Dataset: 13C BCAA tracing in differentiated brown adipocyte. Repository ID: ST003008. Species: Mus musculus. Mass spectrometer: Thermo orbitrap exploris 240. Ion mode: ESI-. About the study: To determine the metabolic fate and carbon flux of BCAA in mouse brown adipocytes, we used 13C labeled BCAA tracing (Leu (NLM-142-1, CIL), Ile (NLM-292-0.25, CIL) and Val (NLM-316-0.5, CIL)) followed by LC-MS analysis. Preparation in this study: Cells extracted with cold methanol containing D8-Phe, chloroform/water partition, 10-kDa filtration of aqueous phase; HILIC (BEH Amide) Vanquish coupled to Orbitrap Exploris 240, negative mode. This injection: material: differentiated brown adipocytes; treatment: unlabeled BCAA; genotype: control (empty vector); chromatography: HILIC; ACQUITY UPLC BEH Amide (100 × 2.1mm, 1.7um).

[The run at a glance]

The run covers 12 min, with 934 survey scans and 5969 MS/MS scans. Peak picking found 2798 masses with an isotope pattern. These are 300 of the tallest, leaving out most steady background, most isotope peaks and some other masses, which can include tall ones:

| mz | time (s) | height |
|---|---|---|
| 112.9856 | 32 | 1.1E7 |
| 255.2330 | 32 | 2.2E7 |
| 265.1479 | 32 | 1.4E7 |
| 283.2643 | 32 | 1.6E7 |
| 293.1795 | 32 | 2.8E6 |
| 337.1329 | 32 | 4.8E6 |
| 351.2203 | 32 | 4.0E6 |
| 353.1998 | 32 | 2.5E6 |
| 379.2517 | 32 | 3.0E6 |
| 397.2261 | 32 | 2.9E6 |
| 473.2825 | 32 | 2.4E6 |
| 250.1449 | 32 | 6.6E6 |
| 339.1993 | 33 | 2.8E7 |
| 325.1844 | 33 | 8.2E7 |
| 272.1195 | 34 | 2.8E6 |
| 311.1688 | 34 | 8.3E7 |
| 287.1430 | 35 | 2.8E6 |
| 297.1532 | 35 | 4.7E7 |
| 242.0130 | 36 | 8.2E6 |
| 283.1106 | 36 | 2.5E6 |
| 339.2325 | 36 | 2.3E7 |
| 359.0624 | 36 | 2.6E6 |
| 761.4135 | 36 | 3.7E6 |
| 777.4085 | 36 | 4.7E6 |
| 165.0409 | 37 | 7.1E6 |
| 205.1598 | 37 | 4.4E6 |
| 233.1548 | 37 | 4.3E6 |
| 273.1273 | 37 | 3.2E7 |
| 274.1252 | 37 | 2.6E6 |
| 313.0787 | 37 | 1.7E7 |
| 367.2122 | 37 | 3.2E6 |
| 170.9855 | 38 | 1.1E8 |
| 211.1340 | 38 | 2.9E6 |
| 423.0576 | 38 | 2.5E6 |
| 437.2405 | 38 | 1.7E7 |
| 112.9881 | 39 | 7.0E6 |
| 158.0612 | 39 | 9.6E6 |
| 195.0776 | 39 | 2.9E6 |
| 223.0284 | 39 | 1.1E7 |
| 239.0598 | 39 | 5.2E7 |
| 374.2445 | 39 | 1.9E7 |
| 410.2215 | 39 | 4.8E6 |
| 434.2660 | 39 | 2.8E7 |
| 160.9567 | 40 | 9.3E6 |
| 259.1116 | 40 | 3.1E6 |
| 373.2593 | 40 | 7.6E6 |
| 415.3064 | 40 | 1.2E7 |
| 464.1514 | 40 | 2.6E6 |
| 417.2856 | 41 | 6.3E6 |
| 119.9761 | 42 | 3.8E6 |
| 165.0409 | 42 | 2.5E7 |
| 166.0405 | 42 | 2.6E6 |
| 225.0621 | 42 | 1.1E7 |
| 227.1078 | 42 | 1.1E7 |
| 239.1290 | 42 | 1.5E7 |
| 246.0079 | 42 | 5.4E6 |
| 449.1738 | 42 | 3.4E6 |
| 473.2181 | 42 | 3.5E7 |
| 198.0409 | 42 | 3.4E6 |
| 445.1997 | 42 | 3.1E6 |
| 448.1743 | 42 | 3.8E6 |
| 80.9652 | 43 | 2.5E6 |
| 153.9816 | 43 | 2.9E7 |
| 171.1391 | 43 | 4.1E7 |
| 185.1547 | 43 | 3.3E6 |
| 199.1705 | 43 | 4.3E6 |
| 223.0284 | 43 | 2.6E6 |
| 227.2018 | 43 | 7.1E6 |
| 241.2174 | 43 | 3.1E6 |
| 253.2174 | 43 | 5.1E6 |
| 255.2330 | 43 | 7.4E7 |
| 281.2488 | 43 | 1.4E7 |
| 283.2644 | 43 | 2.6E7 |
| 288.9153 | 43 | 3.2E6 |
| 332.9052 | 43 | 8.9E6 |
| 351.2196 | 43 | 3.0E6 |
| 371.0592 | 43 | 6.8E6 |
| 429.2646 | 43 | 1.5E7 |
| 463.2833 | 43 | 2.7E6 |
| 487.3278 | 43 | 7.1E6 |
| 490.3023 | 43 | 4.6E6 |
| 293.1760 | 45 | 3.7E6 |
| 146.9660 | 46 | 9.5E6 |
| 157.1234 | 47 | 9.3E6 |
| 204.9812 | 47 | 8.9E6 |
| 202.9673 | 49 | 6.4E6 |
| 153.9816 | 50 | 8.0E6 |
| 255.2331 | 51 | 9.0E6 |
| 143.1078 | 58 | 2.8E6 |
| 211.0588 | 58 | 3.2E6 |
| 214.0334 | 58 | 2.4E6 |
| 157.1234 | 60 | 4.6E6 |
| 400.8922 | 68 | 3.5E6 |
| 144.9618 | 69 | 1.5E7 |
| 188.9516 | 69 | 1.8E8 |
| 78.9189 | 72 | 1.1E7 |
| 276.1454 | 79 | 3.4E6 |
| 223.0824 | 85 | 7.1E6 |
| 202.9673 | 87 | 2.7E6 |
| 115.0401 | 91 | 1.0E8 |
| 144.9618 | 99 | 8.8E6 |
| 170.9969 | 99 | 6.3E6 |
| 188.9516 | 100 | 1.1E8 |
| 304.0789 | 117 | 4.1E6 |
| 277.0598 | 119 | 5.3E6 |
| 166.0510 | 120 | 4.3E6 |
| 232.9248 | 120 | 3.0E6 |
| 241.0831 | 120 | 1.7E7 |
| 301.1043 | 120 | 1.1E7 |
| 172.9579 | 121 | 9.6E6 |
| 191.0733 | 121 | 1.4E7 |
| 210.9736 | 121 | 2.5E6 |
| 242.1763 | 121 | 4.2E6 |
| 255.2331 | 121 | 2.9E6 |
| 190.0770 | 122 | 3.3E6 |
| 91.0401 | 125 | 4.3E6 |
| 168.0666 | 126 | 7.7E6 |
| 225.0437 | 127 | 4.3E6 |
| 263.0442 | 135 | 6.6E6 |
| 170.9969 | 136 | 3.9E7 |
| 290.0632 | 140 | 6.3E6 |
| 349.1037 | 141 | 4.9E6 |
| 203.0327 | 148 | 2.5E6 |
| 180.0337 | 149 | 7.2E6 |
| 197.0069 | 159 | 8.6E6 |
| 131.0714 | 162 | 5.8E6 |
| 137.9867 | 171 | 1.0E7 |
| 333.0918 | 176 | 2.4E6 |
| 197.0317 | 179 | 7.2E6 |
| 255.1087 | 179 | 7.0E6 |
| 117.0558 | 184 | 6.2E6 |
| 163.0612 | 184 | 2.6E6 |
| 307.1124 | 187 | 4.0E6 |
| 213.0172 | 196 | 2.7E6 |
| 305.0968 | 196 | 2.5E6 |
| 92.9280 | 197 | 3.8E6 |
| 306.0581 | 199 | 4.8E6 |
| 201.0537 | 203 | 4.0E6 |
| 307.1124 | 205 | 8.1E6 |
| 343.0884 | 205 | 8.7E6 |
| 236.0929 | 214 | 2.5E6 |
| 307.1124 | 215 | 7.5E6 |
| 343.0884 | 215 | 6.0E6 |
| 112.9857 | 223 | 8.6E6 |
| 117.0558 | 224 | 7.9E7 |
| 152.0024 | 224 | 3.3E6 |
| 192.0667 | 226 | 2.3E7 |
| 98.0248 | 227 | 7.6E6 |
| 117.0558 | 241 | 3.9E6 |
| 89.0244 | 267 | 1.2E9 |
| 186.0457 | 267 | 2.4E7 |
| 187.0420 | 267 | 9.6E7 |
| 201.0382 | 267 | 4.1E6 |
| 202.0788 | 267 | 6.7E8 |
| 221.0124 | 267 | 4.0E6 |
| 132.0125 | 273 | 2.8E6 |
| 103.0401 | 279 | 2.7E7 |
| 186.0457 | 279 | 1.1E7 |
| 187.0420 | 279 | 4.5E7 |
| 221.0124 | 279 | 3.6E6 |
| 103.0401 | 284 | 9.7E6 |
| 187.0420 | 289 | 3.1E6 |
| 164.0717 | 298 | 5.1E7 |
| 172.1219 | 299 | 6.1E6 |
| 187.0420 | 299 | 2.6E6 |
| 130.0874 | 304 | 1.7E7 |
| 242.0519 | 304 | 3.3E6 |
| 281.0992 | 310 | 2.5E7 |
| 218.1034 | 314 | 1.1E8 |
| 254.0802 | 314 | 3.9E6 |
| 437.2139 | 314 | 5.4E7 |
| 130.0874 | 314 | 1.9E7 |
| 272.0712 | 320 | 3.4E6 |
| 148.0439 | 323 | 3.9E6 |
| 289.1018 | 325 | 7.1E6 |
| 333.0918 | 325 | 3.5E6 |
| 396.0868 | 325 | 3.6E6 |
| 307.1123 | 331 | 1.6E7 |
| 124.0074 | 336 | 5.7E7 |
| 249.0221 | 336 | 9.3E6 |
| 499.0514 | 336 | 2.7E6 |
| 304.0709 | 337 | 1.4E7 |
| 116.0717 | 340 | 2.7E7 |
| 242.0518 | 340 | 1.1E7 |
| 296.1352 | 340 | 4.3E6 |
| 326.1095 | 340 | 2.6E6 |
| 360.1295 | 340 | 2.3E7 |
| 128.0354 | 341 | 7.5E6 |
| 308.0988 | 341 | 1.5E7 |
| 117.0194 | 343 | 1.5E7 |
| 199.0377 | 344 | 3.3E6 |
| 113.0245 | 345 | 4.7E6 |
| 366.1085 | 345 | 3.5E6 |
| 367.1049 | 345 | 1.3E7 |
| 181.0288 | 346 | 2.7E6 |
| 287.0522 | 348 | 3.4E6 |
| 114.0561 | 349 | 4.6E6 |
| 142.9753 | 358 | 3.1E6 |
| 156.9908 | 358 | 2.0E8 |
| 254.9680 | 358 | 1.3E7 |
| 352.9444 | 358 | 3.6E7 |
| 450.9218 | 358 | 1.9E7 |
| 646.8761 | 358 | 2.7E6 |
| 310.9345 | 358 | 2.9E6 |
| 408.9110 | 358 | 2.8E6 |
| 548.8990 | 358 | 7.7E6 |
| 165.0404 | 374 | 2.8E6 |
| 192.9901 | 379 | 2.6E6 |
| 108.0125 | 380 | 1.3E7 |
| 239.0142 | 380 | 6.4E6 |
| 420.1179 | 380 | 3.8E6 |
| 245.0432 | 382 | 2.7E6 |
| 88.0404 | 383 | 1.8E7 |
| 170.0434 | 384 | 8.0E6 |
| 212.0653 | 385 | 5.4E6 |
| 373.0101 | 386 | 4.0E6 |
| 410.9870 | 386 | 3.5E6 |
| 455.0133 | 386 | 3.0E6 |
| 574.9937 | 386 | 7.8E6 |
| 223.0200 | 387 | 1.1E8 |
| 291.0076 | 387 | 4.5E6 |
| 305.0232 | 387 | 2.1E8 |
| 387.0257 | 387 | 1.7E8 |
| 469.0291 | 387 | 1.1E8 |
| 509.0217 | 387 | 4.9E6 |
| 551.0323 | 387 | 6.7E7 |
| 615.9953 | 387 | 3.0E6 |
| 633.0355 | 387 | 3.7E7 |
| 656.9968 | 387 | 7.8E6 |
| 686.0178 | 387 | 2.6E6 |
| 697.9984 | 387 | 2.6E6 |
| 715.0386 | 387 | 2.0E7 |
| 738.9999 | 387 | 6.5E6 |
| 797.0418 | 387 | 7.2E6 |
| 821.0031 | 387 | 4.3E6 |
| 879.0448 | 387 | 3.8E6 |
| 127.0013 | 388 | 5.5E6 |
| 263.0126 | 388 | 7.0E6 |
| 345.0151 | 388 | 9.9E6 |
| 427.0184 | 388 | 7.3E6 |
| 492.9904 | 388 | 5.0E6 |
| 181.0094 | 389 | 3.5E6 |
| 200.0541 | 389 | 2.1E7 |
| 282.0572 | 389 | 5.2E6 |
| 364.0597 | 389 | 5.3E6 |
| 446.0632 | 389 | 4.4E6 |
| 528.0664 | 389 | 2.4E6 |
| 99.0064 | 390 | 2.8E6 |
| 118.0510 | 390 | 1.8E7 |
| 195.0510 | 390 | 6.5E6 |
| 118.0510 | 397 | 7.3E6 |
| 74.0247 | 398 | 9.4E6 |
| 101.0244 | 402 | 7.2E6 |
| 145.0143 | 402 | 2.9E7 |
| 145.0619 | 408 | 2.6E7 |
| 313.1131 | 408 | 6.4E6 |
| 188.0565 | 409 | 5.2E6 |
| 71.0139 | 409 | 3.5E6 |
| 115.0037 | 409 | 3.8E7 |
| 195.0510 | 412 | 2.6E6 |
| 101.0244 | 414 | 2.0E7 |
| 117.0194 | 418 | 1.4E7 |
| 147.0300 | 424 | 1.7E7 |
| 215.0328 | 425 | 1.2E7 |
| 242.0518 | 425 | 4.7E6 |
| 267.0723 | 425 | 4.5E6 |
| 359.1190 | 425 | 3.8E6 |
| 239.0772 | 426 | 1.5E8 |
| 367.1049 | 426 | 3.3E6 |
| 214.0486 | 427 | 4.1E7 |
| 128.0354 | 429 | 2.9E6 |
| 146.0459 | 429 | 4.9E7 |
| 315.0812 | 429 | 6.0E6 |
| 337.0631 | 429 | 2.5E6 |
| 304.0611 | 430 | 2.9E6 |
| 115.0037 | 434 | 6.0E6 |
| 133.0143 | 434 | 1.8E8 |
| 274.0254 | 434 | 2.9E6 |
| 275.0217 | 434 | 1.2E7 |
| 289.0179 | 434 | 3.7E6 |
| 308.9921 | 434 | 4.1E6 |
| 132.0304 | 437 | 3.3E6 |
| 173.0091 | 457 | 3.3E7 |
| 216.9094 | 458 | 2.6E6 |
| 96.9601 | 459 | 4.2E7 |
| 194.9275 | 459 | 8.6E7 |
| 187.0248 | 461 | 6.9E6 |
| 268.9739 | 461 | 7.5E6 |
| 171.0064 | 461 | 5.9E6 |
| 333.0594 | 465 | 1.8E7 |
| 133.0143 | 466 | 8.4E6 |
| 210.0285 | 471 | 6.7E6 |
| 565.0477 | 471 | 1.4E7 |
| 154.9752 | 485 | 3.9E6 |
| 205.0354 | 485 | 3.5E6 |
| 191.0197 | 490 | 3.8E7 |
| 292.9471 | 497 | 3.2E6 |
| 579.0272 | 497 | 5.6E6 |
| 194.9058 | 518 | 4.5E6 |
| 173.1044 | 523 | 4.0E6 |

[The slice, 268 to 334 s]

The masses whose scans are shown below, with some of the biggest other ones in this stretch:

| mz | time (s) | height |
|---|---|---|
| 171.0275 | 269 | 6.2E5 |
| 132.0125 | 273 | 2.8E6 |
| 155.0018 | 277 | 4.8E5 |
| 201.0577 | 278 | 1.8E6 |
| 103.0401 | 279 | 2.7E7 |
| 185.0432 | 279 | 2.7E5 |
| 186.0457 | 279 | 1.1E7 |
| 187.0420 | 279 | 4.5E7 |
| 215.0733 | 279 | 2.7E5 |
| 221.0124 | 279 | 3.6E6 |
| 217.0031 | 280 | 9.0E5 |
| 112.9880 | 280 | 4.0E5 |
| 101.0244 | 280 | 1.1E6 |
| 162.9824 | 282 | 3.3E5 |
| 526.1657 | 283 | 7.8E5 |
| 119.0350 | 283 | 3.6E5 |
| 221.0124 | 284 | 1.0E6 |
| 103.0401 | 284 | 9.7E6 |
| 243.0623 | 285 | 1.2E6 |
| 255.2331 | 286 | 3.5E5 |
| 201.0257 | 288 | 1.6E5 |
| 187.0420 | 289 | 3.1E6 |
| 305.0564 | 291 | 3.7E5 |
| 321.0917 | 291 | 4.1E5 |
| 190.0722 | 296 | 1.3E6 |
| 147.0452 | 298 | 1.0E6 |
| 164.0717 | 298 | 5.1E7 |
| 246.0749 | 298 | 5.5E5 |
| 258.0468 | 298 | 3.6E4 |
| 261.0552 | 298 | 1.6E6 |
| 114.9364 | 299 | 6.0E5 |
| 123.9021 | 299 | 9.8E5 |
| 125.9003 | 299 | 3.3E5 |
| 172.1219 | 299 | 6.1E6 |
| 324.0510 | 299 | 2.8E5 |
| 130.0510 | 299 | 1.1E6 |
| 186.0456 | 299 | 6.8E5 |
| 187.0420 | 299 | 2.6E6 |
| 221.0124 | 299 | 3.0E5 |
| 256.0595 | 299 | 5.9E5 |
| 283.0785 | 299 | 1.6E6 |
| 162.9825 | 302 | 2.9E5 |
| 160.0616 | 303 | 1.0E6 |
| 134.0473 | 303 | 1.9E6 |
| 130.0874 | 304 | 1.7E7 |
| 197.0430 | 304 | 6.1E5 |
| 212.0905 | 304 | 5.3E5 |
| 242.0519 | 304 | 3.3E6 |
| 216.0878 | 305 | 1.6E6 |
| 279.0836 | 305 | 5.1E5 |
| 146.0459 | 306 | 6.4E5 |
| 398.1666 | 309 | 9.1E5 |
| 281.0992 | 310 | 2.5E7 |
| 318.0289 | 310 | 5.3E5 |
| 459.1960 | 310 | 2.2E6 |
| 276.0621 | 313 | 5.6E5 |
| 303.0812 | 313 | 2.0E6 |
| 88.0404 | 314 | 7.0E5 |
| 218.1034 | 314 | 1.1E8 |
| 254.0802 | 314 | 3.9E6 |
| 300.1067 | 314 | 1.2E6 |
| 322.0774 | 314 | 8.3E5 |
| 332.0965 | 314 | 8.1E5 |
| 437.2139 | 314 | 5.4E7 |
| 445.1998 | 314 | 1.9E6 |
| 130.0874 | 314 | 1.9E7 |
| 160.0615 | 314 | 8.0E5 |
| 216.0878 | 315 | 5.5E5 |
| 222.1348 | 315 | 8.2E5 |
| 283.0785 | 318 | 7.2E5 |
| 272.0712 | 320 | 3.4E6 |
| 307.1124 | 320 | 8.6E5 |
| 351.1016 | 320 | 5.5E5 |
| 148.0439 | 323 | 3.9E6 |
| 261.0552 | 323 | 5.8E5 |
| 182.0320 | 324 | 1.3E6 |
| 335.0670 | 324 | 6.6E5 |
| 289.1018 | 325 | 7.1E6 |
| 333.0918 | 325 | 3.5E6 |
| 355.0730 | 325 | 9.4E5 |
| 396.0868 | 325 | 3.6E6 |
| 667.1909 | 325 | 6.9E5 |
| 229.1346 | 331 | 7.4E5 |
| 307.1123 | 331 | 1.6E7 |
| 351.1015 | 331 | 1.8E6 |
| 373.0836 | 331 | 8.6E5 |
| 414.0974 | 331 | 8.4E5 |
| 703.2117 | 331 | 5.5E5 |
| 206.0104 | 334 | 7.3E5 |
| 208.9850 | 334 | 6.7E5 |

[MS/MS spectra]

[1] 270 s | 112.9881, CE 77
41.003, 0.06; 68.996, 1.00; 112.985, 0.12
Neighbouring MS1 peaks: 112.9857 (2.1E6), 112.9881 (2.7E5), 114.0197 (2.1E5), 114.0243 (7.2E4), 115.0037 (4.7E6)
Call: C4HO4-; most likely C4H2O4 as [M-H]-. No structure assigned.

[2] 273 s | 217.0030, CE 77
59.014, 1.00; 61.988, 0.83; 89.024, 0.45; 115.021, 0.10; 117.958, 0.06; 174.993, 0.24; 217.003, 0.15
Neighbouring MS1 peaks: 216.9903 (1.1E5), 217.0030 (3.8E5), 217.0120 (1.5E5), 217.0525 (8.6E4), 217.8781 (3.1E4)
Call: Mass differences fit C2H2O to 174.993. By mass alone: 89.024 C3H5O3-, 59.014 C2H3O2-.

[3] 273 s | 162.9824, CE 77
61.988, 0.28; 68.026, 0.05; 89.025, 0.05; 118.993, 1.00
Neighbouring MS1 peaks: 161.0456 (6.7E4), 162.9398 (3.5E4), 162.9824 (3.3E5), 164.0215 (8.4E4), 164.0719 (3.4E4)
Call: Tentative composition C3F5O2-.
Annotated peaks: m/z 118.993 C2F5-

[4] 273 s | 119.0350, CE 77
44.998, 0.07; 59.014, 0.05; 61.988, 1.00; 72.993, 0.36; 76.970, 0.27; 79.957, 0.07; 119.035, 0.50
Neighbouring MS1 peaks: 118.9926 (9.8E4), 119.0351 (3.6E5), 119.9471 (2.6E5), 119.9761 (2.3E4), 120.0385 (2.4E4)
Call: Composition C4H7O4-; not identified further.

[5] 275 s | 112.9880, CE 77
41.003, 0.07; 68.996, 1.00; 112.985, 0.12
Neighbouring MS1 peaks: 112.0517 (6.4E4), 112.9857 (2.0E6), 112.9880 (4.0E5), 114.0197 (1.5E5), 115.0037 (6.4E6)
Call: C4HO4-; most likely C4H2O4 as [M-H]-. No structure assigned.

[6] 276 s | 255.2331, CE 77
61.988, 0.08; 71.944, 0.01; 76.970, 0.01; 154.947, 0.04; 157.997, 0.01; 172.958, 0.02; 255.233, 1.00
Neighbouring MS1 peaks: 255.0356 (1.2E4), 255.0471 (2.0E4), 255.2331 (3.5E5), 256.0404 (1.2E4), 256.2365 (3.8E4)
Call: Composition C16H31O2-; not identified further.

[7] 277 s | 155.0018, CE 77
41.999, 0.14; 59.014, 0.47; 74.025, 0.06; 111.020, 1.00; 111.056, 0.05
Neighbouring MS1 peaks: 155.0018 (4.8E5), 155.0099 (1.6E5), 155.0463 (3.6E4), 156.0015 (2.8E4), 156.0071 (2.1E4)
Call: Tentative composition C3H7O5S-. This scan alone may not settle the call. Much of the strong signal is not assigned to this ion.

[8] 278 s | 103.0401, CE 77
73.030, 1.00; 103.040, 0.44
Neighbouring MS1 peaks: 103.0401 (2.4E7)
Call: Composition C4H7O3-; not identified further.
Annotated peaks: m/z 73.030 C3H5O2-; m/z 103.040 precursor

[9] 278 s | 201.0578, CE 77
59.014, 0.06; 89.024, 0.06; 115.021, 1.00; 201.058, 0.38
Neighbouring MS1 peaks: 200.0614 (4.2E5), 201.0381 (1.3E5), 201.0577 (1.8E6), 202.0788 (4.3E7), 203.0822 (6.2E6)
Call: By mass alone: 89.024 C3H5O3-, 59.014 C2H3O2-.

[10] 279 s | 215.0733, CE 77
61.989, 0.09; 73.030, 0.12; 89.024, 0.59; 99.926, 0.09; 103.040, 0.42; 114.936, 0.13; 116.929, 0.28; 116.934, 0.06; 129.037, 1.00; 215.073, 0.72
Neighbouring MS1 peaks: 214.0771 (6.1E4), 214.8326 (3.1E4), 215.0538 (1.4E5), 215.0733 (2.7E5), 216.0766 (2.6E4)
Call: By mass alone: 103.040 C4H7O3-, 89.024 C3H5O3-, 73.030 C3H5O2-.

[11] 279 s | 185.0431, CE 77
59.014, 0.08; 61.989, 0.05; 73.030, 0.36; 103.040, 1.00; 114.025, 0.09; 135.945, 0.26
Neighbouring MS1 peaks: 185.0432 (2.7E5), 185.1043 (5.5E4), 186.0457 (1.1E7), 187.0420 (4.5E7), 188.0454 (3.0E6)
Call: By mass alone: 103.040 C4H7O3-, 73.030 C3H5O2-, 59.014 C2H3O2-.

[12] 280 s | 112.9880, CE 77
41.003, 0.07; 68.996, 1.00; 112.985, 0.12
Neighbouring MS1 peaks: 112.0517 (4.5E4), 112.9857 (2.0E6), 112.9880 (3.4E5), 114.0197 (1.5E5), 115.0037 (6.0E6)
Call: C4HO4-; most likely C4H2O4 as [M-H]-. No structure assigned.

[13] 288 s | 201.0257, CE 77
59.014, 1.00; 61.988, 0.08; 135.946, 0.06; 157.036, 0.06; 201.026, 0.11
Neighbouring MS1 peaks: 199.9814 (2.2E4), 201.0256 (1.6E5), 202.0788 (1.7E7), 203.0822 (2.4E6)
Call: Candidate ion formulas, none certain: C5H13O4S2- 0.14.

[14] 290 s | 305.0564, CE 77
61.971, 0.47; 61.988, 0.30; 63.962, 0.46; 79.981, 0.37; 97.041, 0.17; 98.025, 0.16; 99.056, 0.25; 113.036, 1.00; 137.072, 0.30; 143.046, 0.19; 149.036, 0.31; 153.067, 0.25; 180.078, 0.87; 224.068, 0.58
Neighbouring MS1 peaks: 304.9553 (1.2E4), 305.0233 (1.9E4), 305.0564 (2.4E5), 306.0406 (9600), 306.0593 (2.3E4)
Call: Tentative composition C9H13N4O6S-.
Annotated peaks: m/z 97.041 C4H5N2O-; m/z 98.025 C4H4NO2-; m/z 99.056 C4H7N2O-; m/z 113.036 C4H5N2O2-; m/z 137.072 C7H9N2O-; m/z 143.046 C5H7N2O3-; m/z 149.036 C7H5N2O2-; m/z 153.067 C7H9N2O2-; m/z 180.078 C8H10N3O2-; m/z 224.068 C9H10N3O4-

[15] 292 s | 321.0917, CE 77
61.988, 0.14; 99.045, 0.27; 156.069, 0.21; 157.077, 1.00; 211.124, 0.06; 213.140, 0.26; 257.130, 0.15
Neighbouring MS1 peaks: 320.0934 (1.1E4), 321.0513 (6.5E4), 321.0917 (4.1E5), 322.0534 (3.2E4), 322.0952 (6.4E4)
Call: Tentative composition C15H17N2O4S-.
Annotated peaks: m/z 99.045 C5H7O2-; m/z 156.069 C10H8N2-•; m/z 157.077 C10H9N2-; m/z 211.124 C14H15N2-; m/z 213.140 C14H17N2-; m/z 257.130 C15H17N2O2-

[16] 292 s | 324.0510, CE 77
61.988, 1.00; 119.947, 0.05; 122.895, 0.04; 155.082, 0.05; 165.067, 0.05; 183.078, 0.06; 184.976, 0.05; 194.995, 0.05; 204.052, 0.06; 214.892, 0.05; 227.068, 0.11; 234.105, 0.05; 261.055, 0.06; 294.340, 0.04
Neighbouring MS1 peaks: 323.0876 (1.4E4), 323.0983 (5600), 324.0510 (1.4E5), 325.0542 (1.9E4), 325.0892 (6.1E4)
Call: Candidate ion formulas, none certain: C9H14N3O8S- 0.79. If C9H14N3O8S-: fragment formulas: 227.068 C9H11N2O5-, 204.052 C7H10NO6-, 184.976 C3H5O7S-, 183.078 C8H11N2O3-, 165.067 C8H9N2O2-, 155.082 C7H11N2O2-.

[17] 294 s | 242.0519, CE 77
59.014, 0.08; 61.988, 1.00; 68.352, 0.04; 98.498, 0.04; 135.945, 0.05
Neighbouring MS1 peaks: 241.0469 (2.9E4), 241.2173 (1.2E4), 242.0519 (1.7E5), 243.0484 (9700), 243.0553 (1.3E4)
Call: Tentative composition C6H12NO9-. This scan alone may not settle the call.
Annotated peaks: m/z 59.014 C2H3O2-

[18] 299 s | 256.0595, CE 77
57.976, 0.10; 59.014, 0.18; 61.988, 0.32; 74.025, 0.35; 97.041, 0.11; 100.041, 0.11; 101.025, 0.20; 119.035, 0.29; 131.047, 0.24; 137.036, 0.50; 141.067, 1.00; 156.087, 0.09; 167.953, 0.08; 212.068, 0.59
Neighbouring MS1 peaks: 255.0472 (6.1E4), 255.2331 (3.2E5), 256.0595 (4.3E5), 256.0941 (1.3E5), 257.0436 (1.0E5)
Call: By mass alone: 141.067 C6H9N2O2-, 119.035 C4H7O4-, 101.025 C4H5O3-, 100.041 C4H6NO2-, 97.041 C4H5N2O-, 74.025 C2H4NO2-, 59.014 C2H3O2-.

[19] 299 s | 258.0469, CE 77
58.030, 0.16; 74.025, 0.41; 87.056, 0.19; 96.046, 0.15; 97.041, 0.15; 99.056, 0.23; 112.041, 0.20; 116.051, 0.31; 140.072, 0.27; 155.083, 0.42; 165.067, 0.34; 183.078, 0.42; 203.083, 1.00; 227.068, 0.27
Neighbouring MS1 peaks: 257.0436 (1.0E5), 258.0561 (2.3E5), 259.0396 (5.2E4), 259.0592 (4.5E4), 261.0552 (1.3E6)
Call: By mass alone: 58.030 C2H4NO-. The spectrum may be mixed.

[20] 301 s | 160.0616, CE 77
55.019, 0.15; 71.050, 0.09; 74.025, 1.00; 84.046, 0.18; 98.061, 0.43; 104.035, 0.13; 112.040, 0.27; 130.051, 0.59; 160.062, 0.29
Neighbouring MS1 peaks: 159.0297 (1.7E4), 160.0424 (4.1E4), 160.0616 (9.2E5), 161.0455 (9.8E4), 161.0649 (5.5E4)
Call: C6H10NO4-; most likely C6H11NO4 as [M-H]-. No structure assigned.
Chance of each structure for C6H11NO4 [M-H]-: 3-hydroxy-2-(propanoylamino)propanoic acid, CCC(=O)NC(CO)C(=O)O (in silico) 0.20; not listed 0.80
Annotated peaks: m/z 55.019 C3H3O-; m/z 71.050 C4H7O-; m/z 74.025 C2H4NO2-; m/z 84.046 C4H6NO-; m/z 98.061 C5H8NO-; m/z 104.035 C3H6NO3-; m/z 112.040 C5H6NO2-; m/z 130.051 C5H8NO3-; m/z 160.062 precursor

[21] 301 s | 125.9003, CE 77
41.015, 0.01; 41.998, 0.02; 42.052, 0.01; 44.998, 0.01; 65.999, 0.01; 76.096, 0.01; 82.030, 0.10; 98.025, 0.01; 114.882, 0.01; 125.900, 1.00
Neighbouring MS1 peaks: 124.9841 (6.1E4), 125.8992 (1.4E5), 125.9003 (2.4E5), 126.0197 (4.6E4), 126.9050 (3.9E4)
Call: Unassigned. The spectrum may be mixed.

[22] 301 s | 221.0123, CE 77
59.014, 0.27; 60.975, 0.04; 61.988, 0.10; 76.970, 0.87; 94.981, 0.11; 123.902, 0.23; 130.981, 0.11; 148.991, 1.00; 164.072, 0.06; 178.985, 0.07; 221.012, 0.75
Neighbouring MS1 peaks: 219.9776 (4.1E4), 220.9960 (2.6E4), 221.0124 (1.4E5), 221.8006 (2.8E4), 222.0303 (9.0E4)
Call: Candidate ion formulas, none certain: C7H9O6S- 0.82. If C7H9O6S-: assigned ions: 148.991 C4H5O4S-, 130.981 C4H3O3S-, 94.981 CH3O3S-, 76.970 CHO2S-, 60.975 CHOS-, 59.014 C2H3O2-.

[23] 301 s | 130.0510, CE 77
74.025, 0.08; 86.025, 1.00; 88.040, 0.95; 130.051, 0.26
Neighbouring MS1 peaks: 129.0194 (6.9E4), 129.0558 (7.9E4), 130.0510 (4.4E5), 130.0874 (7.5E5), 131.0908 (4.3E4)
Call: Composition C5H8NO3-; not identified further. May be an in-source fragment.
Annotated peaks: m/z 74.025 C2H4NO2-; m/z 86.025 C3H4NO2-; m/z 88.040 C3H6NO2-; m/z 130.051 precursor

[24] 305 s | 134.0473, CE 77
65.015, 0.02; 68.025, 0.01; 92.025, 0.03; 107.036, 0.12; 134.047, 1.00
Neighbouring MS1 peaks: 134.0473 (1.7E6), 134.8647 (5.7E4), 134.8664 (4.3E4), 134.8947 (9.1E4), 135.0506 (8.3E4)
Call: [M-H]- of C5H5N5: Adenine, Nc1nc[nH]c2ncnc1-2.
Chance of each structure for C5H5N5 [M-H]-: Adenine, Nc1nc[nH]c2ncnc1-2 0.95; not listed 0.05
Annotated peaks: m/z 65.015 C3HN2-; m/z 92.025 C4H2N3-; m/z 107.036 C4H3N4-; m/z 134.047 precursor

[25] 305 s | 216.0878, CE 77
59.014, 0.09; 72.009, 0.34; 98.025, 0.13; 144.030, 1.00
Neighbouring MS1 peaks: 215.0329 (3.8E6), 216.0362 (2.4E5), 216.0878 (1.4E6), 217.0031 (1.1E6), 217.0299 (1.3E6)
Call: C9H14NO5-; most likely C9H15NO5 as [M-H]-. No structure assigned.
Annotated peaks: m/z 59.014 C2H3O2-; m/z 72.009 C2H2NO2-; m/z 98.025 C4H4NO2-; m/z 144.030 C5H6NO4-

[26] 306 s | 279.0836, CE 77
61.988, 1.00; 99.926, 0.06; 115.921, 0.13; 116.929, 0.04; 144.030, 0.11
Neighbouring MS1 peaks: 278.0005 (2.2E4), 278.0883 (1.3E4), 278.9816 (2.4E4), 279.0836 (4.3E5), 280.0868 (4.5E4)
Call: Appears at about the same time as scan 25, and the two masses fit one molecule, C9H15NO5, as [M-H]- there and [M+NO3]- here. So this ion is probably C9H15N2O8-.
Annotated peaks: m/z 144.030 C5H6NO4-

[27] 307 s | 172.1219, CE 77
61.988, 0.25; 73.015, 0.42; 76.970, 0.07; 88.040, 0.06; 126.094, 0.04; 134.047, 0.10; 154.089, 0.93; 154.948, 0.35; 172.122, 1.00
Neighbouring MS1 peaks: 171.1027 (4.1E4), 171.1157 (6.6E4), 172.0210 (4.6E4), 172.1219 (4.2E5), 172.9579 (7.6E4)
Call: Not annotated.

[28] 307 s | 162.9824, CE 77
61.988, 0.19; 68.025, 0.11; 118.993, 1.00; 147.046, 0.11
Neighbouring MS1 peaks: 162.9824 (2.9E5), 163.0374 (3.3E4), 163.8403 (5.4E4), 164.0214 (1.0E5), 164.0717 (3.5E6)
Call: Tentative composition C3F5O2-.
Annotated peaks: m/z 118.993 C2F5-

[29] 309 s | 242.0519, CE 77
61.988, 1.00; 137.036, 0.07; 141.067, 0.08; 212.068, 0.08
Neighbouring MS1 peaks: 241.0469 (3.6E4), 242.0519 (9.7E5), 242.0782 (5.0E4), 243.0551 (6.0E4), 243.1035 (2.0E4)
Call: Tentative composition C6H12NO9-. This scan alone may not settle the call.

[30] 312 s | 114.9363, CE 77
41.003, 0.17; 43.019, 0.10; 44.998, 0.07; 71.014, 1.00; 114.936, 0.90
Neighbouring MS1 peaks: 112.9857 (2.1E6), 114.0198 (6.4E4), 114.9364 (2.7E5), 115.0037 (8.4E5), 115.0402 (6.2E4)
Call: Unassigned. The spectrum may be mixed.

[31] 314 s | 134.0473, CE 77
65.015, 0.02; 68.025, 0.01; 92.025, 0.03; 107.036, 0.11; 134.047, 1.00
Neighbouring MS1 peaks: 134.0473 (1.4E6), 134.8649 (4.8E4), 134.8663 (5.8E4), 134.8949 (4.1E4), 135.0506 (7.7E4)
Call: Composition C5H4N5-; not identified further.
Annotated peaks: m/z 65.015 C3HN2-; m/z 92.025 C4H2N3-; m/z 107.036 C4H3N4-; m/z 134.047 precursor

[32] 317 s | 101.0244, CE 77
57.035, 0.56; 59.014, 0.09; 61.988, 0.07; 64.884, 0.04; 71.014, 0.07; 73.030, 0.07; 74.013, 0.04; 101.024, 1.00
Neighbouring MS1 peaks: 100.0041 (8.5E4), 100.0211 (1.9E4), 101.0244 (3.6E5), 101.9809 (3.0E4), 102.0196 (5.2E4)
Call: Composition C4H5O3-; not identified further. May be an in-source fragment.
Annotated peaks: m/z 57.035 C3H5O-; m/z 59.014 C2H3O2-; m/z 71.014 C3H3O2-; m/z 73.030 C3H5O2-; m/z 101.024 precursor

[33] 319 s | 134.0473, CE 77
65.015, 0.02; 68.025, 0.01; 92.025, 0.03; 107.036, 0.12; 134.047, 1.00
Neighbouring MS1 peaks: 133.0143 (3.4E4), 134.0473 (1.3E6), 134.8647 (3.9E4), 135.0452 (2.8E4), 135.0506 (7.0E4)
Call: [M-H]- of C5H5N5: Adenine, Nc1nc[nH]c2ncnc1-2.
Chance of each structure for C5H5N5 [M-H]-: Adenine, Nc1nc[nH]c2ncnc1-2 0.95; not listed 0.05
Annotated peaks: m/z 65.015 C3HN2-; m/z 92.025 C4H2N3-; m/z 107.036 C4H3N4-; m/z 134.047 precursor

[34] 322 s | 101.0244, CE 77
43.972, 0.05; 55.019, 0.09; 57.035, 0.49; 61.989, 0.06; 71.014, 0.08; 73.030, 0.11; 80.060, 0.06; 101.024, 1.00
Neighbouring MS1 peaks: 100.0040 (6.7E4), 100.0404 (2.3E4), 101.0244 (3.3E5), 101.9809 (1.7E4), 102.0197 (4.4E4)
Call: Composition C4H5O3-; not identified further. May be an in-source fragment.
Annotated peaks: m/z 55.019 C3H3O-; m/z 57.035 C3H5O-; m/z 71.014 C3H3O2-; m/z 73.030 C3H5O2-; m/z 101.024 precursor

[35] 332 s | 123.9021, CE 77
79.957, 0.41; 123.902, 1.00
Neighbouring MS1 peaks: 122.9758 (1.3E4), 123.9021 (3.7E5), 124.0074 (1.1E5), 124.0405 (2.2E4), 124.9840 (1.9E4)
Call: Reads as inorganic or metal-containing ion. This scan alone may not settle the call.

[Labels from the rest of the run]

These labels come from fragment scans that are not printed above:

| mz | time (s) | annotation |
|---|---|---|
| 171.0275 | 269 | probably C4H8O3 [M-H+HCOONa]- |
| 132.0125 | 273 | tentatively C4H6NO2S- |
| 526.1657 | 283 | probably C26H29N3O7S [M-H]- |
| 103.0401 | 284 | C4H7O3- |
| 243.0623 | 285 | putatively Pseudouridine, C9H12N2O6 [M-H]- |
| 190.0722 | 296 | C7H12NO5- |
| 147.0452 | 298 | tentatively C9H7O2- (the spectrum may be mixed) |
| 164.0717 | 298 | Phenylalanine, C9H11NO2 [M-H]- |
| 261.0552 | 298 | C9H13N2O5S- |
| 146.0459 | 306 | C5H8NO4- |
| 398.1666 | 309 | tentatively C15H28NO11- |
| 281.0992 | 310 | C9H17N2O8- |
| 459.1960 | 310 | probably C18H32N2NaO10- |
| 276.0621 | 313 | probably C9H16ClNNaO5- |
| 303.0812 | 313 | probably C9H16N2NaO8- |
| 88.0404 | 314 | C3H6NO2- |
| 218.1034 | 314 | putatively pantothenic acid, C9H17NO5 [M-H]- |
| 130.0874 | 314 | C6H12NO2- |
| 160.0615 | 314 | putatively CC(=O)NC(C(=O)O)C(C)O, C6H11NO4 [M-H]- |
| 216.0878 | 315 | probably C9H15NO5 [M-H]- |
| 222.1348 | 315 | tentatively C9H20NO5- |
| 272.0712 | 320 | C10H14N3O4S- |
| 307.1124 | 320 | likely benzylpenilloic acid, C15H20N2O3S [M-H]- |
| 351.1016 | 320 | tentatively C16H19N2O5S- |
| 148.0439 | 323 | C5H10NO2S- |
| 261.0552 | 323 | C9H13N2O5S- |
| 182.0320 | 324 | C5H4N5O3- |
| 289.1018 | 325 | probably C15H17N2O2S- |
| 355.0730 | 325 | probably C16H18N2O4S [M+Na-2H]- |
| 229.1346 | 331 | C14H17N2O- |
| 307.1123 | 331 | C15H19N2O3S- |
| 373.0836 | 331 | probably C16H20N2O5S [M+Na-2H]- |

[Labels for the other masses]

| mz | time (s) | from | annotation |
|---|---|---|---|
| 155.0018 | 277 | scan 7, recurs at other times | tentatively C3H7O5S- (the spectrum may be mixed) (perhaps background, or a peak's tail) |
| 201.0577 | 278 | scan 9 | unassigned |
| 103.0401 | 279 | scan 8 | C4H7O3- |
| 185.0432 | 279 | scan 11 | unassigned |
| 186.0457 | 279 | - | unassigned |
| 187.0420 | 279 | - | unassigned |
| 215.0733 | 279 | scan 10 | unassigned |
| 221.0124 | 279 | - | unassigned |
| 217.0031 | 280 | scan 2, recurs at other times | unassigned (perhaps background, or a peak's tail) |
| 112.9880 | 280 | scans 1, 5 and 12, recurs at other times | probably C4H2O4 [M-H]- (perhaps background, or a peak's tail) |
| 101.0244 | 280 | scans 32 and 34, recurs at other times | C4H5O3- (perhaps background, or a peak's tail) |
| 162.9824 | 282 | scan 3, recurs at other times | tentatively C3F5O2- (perhaps background, or a peak's tail) |
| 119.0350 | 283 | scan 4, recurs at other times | probably C4H7O4- (perhaps background, or a peak's tail) |
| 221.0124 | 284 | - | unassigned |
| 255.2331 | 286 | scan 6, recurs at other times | probably C16H31O2- (perhaps background, or a peak's tail) |
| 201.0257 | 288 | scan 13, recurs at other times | unassigned (perhaps background, or a peak's tail) |
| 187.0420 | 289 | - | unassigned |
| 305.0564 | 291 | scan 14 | tentatively C9H13N4O6S- |
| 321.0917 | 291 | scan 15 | tentatively C15H17N2O4S- |
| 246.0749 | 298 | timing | probably [M-H+CH3COONa]- of the molecule that gives 164.0717 (Phenylalanine) |
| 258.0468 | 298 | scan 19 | unassigned |
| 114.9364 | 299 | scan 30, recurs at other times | unassigned (perhaps background, or a peak's tail) |
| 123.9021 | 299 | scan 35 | probably an inorganic or metal-containing ion |
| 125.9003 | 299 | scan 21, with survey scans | probably an isotope peak of 123.9021 |
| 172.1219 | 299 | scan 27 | unassigned |
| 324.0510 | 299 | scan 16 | unassigned |
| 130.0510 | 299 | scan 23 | C5H8NO3- |
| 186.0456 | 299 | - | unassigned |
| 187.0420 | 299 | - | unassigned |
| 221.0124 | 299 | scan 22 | unassigned |
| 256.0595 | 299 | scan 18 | unassigned |
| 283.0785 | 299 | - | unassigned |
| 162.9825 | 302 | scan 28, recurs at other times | tentatively C3F5O2- (perhaps background, or a peak's tail) |
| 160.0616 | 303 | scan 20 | probably C6H11NO4 [M-H]- |
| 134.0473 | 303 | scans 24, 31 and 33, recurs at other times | Adenine, C5H5N5 [M-H]- (perhaps background, or a peak's tail) |
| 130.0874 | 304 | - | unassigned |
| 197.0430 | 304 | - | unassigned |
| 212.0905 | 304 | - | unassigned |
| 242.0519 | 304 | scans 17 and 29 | tentatively C6H12NO9- |
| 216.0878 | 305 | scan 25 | probably C9H15NO5 [M-H]- |
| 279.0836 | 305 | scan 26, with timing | probably [M+NO3]- of the molecule that gives 216.0878 (C9H15NO5) |
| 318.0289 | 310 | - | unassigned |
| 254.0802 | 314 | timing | probably [M+Cl]- of the molecule that gives 218.1034 (putatively pantothenic acid) |
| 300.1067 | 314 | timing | probably [M-H+CH3COONa]- of the molecule that gives 218.1034 (putatively pantothenic acid) |
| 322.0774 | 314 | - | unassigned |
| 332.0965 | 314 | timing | probably [M+CF3COO]- of the molecule that gives 218.1034 (putatively pantothenic acid) |
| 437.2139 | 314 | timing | probably [2M-H]- of the molecule that gives 218.1034 (putatively pantothenic acid) |
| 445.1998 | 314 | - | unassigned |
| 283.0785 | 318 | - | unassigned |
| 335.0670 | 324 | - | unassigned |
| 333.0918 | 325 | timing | probably [M-H]- of the molecule that gives 355.0730 (C16H18N2O4S) |
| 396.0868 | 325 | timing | probably [M+NO3]- of the molecule that gives 355.0730 (C16H18N2O4S) |
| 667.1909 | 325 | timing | probably [2M-H]- of the molecule that gives 355.0730 (C16H18N2O4S) |
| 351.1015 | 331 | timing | probably [M-H]- of the molecule that gives 373.0836 (C16H20N2O5S) |
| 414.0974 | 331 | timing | probably [M+NO3]- of the molecule that gives 373.0836 (C16H20N2O5S) |
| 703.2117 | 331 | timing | probably [2M-H]- of the molecule that gives 373.0836 (C16H20N2O5S) |
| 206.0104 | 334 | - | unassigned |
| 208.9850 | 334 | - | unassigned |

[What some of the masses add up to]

- At 298 s, 2 masses probably come from one molecule, Phenylalanine (C9H11NO2): 164.0717 [M-H]- and 246.0749 [M-H+CH3COONa]-.
- At 305 s, 2 masses probably come from one molecule, C9H15NO5: 216.0878 [M-H]- and 279.0836 [M+NO3]-.
- At 314 s, 5 masses probably come from one molecule, putatively pantothenic acid (C9H17NO5): 218.1034 [M-H]-, 254.0802 [M+Cl]-, 300.1067 [M-H+CH3COONa]-, 332.0965 [M+CF3COO]- and 437.2139 [2M-H]-.
- At 325 s, 4 masses probably come from one molecule, C16H18N2O4S: 355.0730 [M+Na-2H]-, 333.0918 [M-H]-, 396.0868 [M+NO3]- and 667.1909 [2M-H]-.
- At 331 s, 4 masses probably come from one molecule, C16H20N2O5S: 373.0836 [M+Na-2H]-, 351.1015 [M-H]-, 414.0974 [M+NO3]- and 703.2117 [2M-H]-.